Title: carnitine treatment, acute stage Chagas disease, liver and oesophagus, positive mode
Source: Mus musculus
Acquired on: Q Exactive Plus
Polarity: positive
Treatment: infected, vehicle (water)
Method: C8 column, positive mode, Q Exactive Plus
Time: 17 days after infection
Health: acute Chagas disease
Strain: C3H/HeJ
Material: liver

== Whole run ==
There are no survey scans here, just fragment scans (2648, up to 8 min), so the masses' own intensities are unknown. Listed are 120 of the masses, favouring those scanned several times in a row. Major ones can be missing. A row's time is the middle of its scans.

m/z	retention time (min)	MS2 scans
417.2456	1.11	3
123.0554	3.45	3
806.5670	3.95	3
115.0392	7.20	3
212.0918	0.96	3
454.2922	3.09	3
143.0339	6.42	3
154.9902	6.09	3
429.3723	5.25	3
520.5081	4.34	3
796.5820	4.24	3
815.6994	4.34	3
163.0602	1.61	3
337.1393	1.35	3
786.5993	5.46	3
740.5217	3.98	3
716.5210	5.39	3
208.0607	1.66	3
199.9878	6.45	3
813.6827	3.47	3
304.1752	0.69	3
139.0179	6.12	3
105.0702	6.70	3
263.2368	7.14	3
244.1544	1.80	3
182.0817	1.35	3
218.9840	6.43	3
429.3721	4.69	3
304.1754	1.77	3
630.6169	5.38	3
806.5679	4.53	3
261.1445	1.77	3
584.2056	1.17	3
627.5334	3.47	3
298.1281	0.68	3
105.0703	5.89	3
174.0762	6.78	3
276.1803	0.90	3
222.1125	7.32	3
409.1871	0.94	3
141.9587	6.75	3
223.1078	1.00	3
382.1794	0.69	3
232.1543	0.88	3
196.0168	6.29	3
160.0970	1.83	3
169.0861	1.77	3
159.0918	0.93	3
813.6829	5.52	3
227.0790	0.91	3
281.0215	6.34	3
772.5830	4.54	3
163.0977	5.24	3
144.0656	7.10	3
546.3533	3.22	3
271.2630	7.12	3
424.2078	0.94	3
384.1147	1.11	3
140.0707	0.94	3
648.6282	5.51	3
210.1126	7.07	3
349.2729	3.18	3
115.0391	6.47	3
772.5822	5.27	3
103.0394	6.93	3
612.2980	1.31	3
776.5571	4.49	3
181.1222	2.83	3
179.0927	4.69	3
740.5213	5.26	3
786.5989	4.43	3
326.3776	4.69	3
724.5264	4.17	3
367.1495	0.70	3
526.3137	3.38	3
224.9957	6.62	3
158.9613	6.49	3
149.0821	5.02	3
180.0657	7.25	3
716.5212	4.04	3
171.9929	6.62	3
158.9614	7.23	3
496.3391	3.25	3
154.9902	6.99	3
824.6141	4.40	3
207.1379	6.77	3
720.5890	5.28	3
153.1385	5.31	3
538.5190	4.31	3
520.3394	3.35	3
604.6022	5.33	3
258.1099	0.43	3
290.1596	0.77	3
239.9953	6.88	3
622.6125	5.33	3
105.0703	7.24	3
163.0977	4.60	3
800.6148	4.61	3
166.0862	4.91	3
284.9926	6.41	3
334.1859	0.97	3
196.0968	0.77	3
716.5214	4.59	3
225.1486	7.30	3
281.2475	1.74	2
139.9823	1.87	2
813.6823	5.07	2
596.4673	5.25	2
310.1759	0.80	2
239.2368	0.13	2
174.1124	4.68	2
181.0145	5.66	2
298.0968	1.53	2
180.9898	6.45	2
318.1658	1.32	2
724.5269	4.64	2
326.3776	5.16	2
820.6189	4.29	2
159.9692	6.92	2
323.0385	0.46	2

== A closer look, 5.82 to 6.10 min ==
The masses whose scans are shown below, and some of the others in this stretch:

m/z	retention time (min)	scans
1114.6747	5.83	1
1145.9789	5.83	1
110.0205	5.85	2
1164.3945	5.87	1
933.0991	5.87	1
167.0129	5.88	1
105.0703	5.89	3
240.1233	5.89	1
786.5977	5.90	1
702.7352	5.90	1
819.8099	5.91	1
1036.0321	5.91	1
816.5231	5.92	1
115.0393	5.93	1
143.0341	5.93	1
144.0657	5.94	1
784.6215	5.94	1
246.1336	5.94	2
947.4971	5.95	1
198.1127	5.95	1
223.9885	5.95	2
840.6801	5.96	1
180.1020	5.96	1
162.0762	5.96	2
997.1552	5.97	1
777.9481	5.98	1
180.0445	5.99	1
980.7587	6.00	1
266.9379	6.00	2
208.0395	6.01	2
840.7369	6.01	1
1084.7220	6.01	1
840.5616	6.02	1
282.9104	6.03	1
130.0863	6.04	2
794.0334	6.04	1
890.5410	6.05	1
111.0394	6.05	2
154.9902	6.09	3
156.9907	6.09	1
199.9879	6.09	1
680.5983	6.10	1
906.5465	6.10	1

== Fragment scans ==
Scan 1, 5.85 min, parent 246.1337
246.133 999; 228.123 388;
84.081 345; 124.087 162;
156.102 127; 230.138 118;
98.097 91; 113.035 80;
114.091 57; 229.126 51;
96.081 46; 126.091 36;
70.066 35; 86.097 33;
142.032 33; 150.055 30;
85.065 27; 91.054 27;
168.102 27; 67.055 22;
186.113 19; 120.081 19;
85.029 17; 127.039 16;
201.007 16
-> The ion is C11H20NO5+.
Peaks: 67.055 = C5H7+ (loss of C6H13NO5); 70.066 = C4H8N+ (loss of C7H12O5); 84.081 = C5H10N+ (loss of C6H10O5); 85.029 = C4H5O2+ (loss of C7H15NO3); 85.065 = C5H9O+ (loss of C6H11NO4); 86.097 = C5H12N+ (loss of C6H8O5); 91.054 = C7H7+; 96.081 = C6H10N+ (loss of C5H10O5); 98.097 = C6H12N+ (loss of C5H8O5); 114.091 = C6H12NO+ (loss of C5H8O4); 120.081 = C8H10N+; 127.039 = C6H7O3+ (loss of C5H13NO2); 150.055 = C8H8NO2+; 156.102 = C8H14NO2+ (loss of C3H6O3); 168.102 = C9H14NO2+ (loss of C2H6O3); 186.113 = C9H16NO3+ (loss of C2H4O2); 228.123 = C11H18NO4+ (loss of H2O); 246.133 = C11H20NO5+ precursor

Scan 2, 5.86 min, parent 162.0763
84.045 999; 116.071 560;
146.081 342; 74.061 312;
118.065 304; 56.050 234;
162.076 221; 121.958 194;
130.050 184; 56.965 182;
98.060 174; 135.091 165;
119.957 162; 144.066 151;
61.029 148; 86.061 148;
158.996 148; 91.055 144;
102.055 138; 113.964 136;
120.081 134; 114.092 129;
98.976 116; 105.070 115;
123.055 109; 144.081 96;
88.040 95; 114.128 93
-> The ion is C6H12NO4+.
Peaks: 56.050 = C3H6N+ (loss of C3H6O4); 61.029 = C2H5O2+ (loss of C4H7NO2); 74.061 = C3H8NO+ (loss of C3H4O3); 84.045 = C4H6NO+ (loss of C2H6O3); 86.061 = C4H8NO+ (loss of C2H4O3); 88.040 = C3H6NO2+ (loss of C3H6O2); 98.060 = C5H8NO+ (loss of CH2O2 + H2O); 102.055 = C4H8NO2+ (loss of C2H4O2); 116.071 = C5H10NO2+ (loss of CH2O2); 130.050 = C5H8NO3+ (loss of CH4O); 144.066 = C6H10NO3+ (loss of H2O); 162.076 = C6H12NO4+ precursor
Structure candidates for C6H11NO4 [M+H]+, most likely first: Glutamic acid gamma methyl ester, COC(=O)CCC(N)C(=O)O, p=0.19; other, p=0.81

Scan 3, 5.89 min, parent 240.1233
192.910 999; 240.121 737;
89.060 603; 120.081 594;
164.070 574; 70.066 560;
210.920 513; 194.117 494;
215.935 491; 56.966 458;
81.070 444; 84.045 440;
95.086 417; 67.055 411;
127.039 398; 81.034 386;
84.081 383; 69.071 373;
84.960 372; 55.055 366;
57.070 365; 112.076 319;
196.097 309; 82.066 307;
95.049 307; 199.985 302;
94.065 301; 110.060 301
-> Mass differences fit C6H10O4 to 94.065. Low-mass fragments fit 120.081 C8H10N+, 112.076 C6H10NO+, 110.060 C6H8NO+, 95.086 C7H11+, 95.049 C6H7O+, 94.065 C6H8N+, 89.060 C4H9O2+, 84.081 C5H10N+, 84.045 C4H6NO+, 82.066 C5H8N+, 81.070 C6H9+, 81.034 C5H5O+, 70.066 C4H8N+, 69.071 C5H9+, 67.055 C5H7+, 57.070 C4H9+, 55.055 C4H7+. Commonly read as 120.081 (phenylalanine immonium), 89.060 (polyethylene glycol unit), 84.081 (lysine or pipecolate immonium), though other structures fit.

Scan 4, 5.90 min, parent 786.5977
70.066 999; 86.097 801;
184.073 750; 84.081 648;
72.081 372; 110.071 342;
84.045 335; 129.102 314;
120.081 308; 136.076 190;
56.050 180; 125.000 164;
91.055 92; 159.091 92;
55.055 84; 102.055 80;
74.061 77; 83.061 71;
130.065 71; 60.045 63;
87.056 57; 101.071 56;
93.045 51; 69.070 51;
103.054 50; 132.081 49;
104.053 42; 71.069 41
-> PC 36:2, C44H84NO8P, [M+H]+; phosphatidylcholine by its class-specific fragments.
Peaks: 55.055 = C4H7+; 56.050 = C3H6N+; 60.045 = C2H6NO+; 69.070 = C5H9+; 70.066 = C4H8N+; 72.081 = C4H10N+; 74.061 = C3H8NO+; 84.045 = C4H6NO+; 84.081 = C5H10N+; 86.097 = C5H12N+; 91.055 = C7H7+; 102.055 = C4H8NO2+; 103.054 = C8H7+; 120.081 = C8H10N+; 125.000 = C2H6O4P+; 130.065 = C9H8N+; 132.081 = C9H10N+; 136.076 = C8H10NO+; 184.073 = C5H15NO4P+

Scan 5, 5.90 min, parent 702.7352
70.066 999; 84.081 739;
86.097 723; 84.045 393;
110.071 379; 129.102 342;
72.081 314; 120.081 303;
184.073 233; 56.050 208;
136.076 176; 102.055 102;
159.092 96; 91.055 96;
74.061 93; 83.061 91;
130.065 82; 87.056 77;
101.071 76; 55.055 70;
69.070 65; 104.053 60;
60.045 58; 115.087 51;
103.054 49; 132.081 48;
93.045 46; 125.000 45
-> Low-mass fragments fit 159.092 C10H11N2+, 130.065 C9H8N+, 120.081 C8H10N+, 115.087 C5H11N2O+, 110.071 C5H8N3+, 102.055 C4H8NO2+, 101.071 C4H9N2O+, 91.055 C7H7+, 87.056 C3H7N2O+, 86.097 C5H12N+, 84.081 C5H10N+, 84.045 C4H6NO+, 83.061 C4H7N2+, 74.061 C3H8NO+, 72.081 C4H10N+, 70.066 C4H8N+, 69.070 C5H9+, 60.045 C2H6NO+, 56.050 C3H6N+, 55.055 C4H7+. Commonly read as 120.081 (phenylalanine immonium), 110.071 (histidine immonium), 84.081 (lysine or pipecolate immonium), though other structures fit.

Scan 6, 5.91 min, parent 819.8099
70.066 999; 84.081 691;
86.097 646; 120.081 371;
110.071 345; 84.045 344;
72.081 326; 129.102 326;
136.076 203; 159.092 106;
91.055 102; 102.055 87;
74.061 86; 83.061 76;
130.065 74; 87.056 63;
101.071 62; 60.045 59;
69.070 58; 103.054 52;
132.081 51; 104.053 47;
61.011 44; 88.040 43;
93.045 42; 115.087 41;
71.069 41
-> Low-mass fragments fit 159.092 C10H11N2+, 132.081 C9H10N+, 130.065 C9H8N+, 120.081 C8H10N+, 110.071 C5H8N3+, 103.054 C8H7+, 102.055 C4H8NO2+, 101.071 C4H9N2O+, 91.055 C7H7+, 87.056 C3H7N2O+, 86.097 C5H12N+, 84.081 C5H10N+, 84.045 C4H6NO+, 83.061 C4H7N2+, 74.061 C3H8NO+, 72.081 C4H10N+, 70.066 C4H8N+, 69.070 C5H9+, 60.045 C2H6NO+. Commonly read as 120.081 (phenylalanine immonium), 110.071 (histidine immonium), 84.081 (lysine or pipecolate immonium), though other structures fit.

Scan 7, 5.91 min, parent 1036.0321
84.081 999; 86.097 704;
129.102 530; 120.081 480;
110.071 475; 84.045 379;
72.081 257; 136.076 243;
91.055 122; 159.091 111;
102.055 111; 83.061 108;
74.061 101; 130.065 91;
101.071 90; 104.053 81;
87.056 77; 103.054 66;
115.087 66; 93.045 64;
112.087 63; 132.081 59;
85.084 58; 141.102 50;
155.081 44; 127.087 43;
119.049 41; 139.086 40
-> Low-mass fragments fit 159.091 C10H11N2+, 132.081 C9H10N+, 130.065 C9H8N+, 120.081 C8H10N+, 115.087 C5H11N2O+, 112.087 C5H10N3+, 110.071 C5H8N3+, 103.054 C8H7+, 102.055 C4H8NO2+, 101.071 C4H9N2O+, 93.045 C5H5N2+, 91.055 C7H7+, 87.056 C3H7N2O+, 86.097 C5H12N+, 84.081 C5H10N+, 84.045 C4H6NO+, 83.061 C4H7N2+, 74.061 C3H8NO+, 72.081 C4H10N+. Commonly read as 120.081 (phenylalanine immonium), 110.071 (histidine immonium), 86.097 (leucine or isoleucine immonium), though other structures fit.

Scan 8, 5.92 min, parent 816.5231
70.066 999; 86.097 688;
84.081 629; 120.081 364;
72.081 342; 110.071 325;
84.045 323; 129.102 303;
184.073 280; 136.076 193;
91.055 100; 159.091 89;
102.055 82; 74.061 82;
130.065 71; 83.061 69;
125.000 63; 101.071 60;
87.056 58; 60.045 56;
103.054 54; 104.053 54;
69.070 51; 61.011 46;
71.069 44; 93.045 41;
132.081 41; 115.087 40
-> Low-mass fragments fit 159.091 C10H11N2+, 130.065 C9H8N+, 120.081 C8H10N+, 110.071 C5H8N3+, 103.054 C8H7+, 102.055 C4H8NO2+, 101.071 C4H9N2O+, 91.055 C7H7+, 87.056 C3H7N2O+, 86.097 C5H12N+, 84.081 C5H10N+, 84.045 C4H6NO+, 83.061 C4H7N2+, 74.061 C3H8NO+, 72.081 C4H10N+, 70.066 C4H8N+, 69.070 C5H9+, 60.045 C2H6NO+. Commonly read as 120.081 (phenylalanine immonium), 110.071 (histidine immonium), 84.081 (lysine or pipecolate immonium), though other structures fit.

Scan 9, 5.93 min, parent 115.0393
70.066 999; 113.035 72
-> Unknown.

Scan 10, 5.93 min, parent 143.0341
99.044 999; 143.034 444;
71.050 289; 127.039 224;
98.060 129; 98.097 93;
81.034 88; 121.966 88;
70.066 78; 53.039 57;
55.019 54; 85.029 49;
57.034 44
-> The ion is C6H7O4+.
Peaks: 53.039 = C4H5+ (loss of C2H2O4); 55.019 = C3H3O+ (loss of C3H4O3); 57.034 = C3H5O+ (loss of C3H2O3); 71.050 = C4H7O+ (loss of C2O3); 81.034 = C5H5O+ (loss of CH2O3); 85.029 = C4H5O2+ (loss of C2H2O2); 99.044 = C5H7O2+ (loss of CO2); 143.034 = C6H7O4+ precursor

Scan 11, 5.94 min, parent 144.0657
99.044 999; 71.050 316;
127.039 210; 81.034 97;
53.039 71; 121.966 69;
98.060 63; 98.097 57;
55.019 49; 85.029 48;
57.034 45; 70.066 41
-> The ion is C6H10NO3+.
Peaks: 53.039 = C4H5+ (loss of C2H5NO3); 55.019 = C3H3O+ (loss of C3H7NO2); 57.034 = C3H5O+ (loss of C3H5NO2); 71.050 = C4H7O+ (loss of C2H3NO2); 81.034 = C5H5O+ (loss of CH5NO2); 85.029 = C4H5O2+ (loss of C2H5NO); 99.044 = C5H7O2+ (loss of CH3NO); 127.039 = C6H7O3+ (loss of NH3)

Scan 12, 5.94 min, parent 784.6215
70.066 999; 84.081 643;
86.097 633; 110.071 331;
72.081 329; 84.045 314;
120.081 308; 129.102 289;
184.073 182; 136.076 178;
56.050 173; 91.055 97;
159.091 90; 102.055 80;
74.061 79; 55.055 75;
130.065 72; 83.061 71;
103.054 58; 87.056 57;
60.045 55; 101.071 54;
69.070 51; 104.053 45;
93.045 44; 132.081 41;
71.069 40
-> Low-mass fragments fit 159.091 C10H11N2+, 130.065 C9H8N+, 120.081 C8H10N+, 110.071 C5H8N3+, 103.054 C8H7+, 102.055 C4H8NO2+, 101.071 C4H9N2O+, 91.055 C7H7+, 87.056 C3H7N2O+, 86.097 C5H12N+, 84.081 C5H10N+, 84.045 C4H6NO+, 83.061 C4H7N2+, 74.061 C3H8NO+, 72.081 C4H10N+, 70.066 C4H8N+, 69.070 C5H9+, 60.045 C2H6NO+, 56.050 C3H6N+, 55.055 C4H7+. Commonly read as 120.081 (phenylalanine immonium), 110.071 (histidine immonium), 84.081 (lysine or pipecolate immonium), though other structures fit.

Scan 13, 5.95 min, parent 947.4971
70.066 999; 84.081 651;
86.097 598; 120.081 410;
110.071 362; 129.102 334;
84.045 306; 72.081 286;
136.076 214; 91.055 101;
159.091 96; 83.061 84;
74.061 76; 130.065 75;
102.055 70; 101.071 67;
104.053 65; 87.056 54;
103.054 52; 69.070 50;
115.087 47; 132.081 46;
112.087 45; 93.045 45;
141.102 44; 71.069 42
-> Low-mass fragments fit 130.065 C9H8N+, 120.081 C8H10N+, 110.071 C5H8N3+, 103.054 C8H7+, 102.055 C4H8NO2+, 101.071 C4H9N2O+, 91.055 C7H7+, 87.056 C3H7N2O+, 86.097 C5H12N+, 84.081 C5H10N+, 84.045 C4H6NO+, 83.061 C4H7N2+, 74.061 C3H8NO+, 72.081 C4H10N+, 70.066 C4H8N+. Commonly read as 120.081 (phenylalanine immonium), 110.071 (histidine immonium), 86.097 (leucine or isoleucine immonium), though other structures fit.

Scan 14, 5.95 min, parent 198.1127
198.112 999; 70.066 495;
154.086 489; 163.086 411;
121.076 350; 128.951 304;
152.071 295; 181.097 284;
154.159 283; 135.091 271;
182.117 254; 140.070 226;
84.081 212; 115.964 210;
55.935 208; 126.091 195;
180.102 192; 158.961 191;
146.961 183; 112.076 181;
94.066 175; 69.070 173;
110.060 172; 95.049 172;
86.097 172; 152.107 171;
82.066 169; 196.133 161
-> The ion is C10H16NO3+.
Peaks: 69.070 = C5H9+ (loss of C5H7NO3); 70.066 = C4H8N+ (loss of C6H8O3); 82.066 = C5H8N+ (loss of C5H8O3); 84.081 = C5H10N+ (loss of C5H6O3); 86.097 = C5H12N+ (loss of C5H4O3); 94.066 = C6H8N+ (loss of C4H8O3); 95.049 = C6H7O+ (loss of C4H9NO2); 110.060 = C6H8NO+ (loss of C4H8O2); 112.076 = C6H10NO+ (loss of C4H6O2); 126.091 = C7H12NO+ (loss of C3H4O2); 140.070 = C7H10NO2+ (loss of C3H6O); 152.071 = C8H10NO2+ (loss of C2H6O); 152.107 = C9H14NO+ (loss of CH2O2); 154.086 = C8H12NO2+ (loss of C2H4O); 180.102 = C10H14NO2+ (loss of H2O); 198.112 = C10H16NO3+ precursor

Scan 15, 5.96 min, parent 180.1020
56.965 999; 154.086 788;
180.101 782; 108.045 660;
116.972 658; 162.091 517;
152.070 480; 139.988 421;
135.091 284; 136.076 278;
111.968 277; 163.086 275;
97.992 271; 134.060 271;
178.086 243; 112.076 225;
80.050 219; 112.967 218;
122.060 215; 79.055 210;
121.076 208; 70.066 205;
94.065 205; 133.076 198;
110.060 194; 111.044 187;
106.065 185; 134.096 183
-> Likely formula C10H13NO2 ([M+H]+, ion C10H14NO2+).
Peaks: 70.066 = C4H8N+ (loss of C6H6O2); 79.055 = C6H7+ (loss of C4H7NO2); 80.050 = C5H6N+ (loss of C5H8O2); 94.065 = C6H8N+ (loss of C4H6O2); 106.065 = C7H8N+ (loss of C3H6O2); 108.045 = C6H6NO+ (loss of C4H8O); 110.060 = C6H8NO+ (loss of C4H6O); 111.044 = C6H7O2+ (loss of C4H7N); 112.076 = C6H10NO+ (loss of C4H4O); 122.060 = C7H8NO+ (loss of C3H6O); 134.060 = C8H8NO+ (loss of C2H6O); 134.096 = C9H12N+ (loss of CH2O2); 136.076 = C8H10NO+ (loss of C2H4O); 152.070 = C8H10NO2+ (loss of C2H4); 154.086 = C8H12NO2+ (loss of C2H2); 162.091 = C10H12NO+ (loss of H2O); 180.101 = C10H14NO2+ precursor
Structure candidates for C10H13NO2 [M+H]+, most likely first: phenacetin, CCOc1ccc(NC(C)=O)cc1, p=0.28; other, p=0.72

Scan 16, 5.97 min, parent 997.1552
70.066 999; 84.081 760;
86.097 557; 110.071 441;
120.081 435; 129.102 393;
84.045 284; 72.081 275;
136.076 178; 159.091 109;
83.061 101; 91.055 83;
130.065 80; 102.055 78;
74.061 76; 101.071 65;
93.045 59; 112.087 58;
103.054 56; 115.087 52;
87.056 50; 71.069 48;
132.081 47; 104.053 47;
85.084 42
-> Low-mass fragments fit 159.091 C10H11N2+, 130.065 C9H8N+, 120.081 C8H10N+, 115.087 C5H11N2O+, 112.087 C5H10N3+, 110.071 C5H8N3+, 103.054 C8H7+, 102.055 C4H8NO2+, 101.071 C4H9N2O+, 93.045 C5H5N2+, 91.055 C7H7+, 86.097 C5H12N+, 84.081 C5H10N+, 84.045 C4H6NO+, 83.061 C4H7N2+, 74.061 C3H8NO+, 72.081 C4H10N+, 70.066 C4H8N+. Commonly read as 120.081 (phenylalanine immonium), 110.071 (histidine immonium), 86.097 (leucine or isoleucine immonium), though other structures fit.

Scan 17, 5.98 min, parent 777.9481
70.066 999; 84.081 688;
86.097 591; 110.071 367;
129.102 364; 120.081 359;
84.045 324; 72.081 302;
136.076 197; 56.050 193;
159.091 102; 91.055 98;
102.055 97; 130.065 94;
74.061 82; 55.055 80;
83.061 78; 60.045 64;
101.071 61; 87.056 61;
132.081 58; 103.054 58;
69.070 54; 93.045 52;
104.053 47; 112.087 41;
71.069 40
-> Low-mass fragments fit 159.091 C10H11N2+, 132.081 C9H10N+, 130.065 C9H8N+, 120.081 C8H10N+, 110.071 C5H8N3+, 103.054 C8H7+, 102.055 C4H8NO2+, 101.071 C4H9N2O+, 93.045 C5H5N2+, 91.055 C7H7+, 87.056 C3H7N2O+, 86.097 C5H12N+, 84.081 C5H10N+, 84.045 C4H6NO+, 83.061 C4H7N2+, 74.061 C3H8NO+, 72.081 C4H10N+, 70.066 C4H8N+, 69.070 C5H9+, 60.045 C2H6NO+, 56.050 C3H6N+, 55.055 C4H7+. Commonly read as 120.081 (phenylalanine immonium), 110.071 (histidine immonium), 86.097 (leucine or isoleucine immonium), though other structures fit.

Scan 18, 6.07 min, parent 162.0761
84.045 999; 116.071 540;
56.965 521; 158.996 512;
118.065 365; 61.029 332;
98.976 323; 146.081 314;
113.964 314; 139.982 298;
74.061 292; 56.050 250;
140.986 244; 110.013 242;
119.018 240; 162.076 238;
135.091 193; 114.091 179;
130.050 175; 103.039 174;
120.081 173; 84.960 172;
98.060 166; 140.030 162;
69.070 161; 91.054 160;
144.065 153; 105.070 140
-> The ion is C6H12NO4+.

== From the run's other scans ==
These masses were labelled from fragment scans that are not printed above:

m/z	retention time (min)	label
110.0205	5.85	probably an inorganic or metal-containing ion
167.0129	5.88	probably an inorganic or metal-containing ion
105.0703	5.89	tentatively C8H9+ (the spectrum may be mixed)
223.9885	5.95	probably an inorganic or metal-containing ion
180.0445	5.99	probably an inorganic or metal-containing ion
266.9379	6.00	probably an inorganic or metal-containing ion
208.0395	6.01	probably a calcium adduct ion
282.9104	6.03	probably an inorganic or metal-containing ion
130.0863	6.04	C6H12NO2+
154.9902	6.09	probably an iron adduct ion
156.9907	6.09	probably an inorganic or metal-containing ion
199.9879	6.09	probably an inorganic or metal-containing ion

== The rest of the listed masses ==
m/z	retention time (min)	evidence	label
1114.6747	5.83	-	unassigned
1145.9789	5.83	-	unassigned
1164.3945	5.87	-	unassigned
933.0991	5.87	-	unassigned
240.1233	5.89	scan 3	unassigned
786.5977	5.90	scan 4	PC 36:2, C44H84NO8P [M+H]+
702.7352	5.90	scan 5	unassigned
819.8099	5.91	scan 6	unassigned
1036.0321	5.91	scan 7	unassigned
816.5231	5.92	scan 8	unassigned
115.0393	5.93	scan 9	unassigned
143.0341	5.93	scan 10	C6H7O4+
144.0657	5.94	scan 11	C6H10NO3+
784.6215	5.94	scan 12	unassigned
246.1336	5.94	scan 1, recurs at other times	C11H20NO5+ (perhaps background, or a peak's tail)
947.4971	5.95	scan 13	unassigned
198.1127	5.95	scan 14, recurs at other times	C10H16NO3+ (perhaps background, or a peak's tail)
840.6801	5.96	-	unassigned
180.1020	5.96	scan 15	probably C10H13NO2 [M+H]+
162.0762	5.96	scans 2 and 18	C6H12NO4+
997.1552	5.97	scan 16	unassigned
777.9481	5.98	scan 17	unassigned
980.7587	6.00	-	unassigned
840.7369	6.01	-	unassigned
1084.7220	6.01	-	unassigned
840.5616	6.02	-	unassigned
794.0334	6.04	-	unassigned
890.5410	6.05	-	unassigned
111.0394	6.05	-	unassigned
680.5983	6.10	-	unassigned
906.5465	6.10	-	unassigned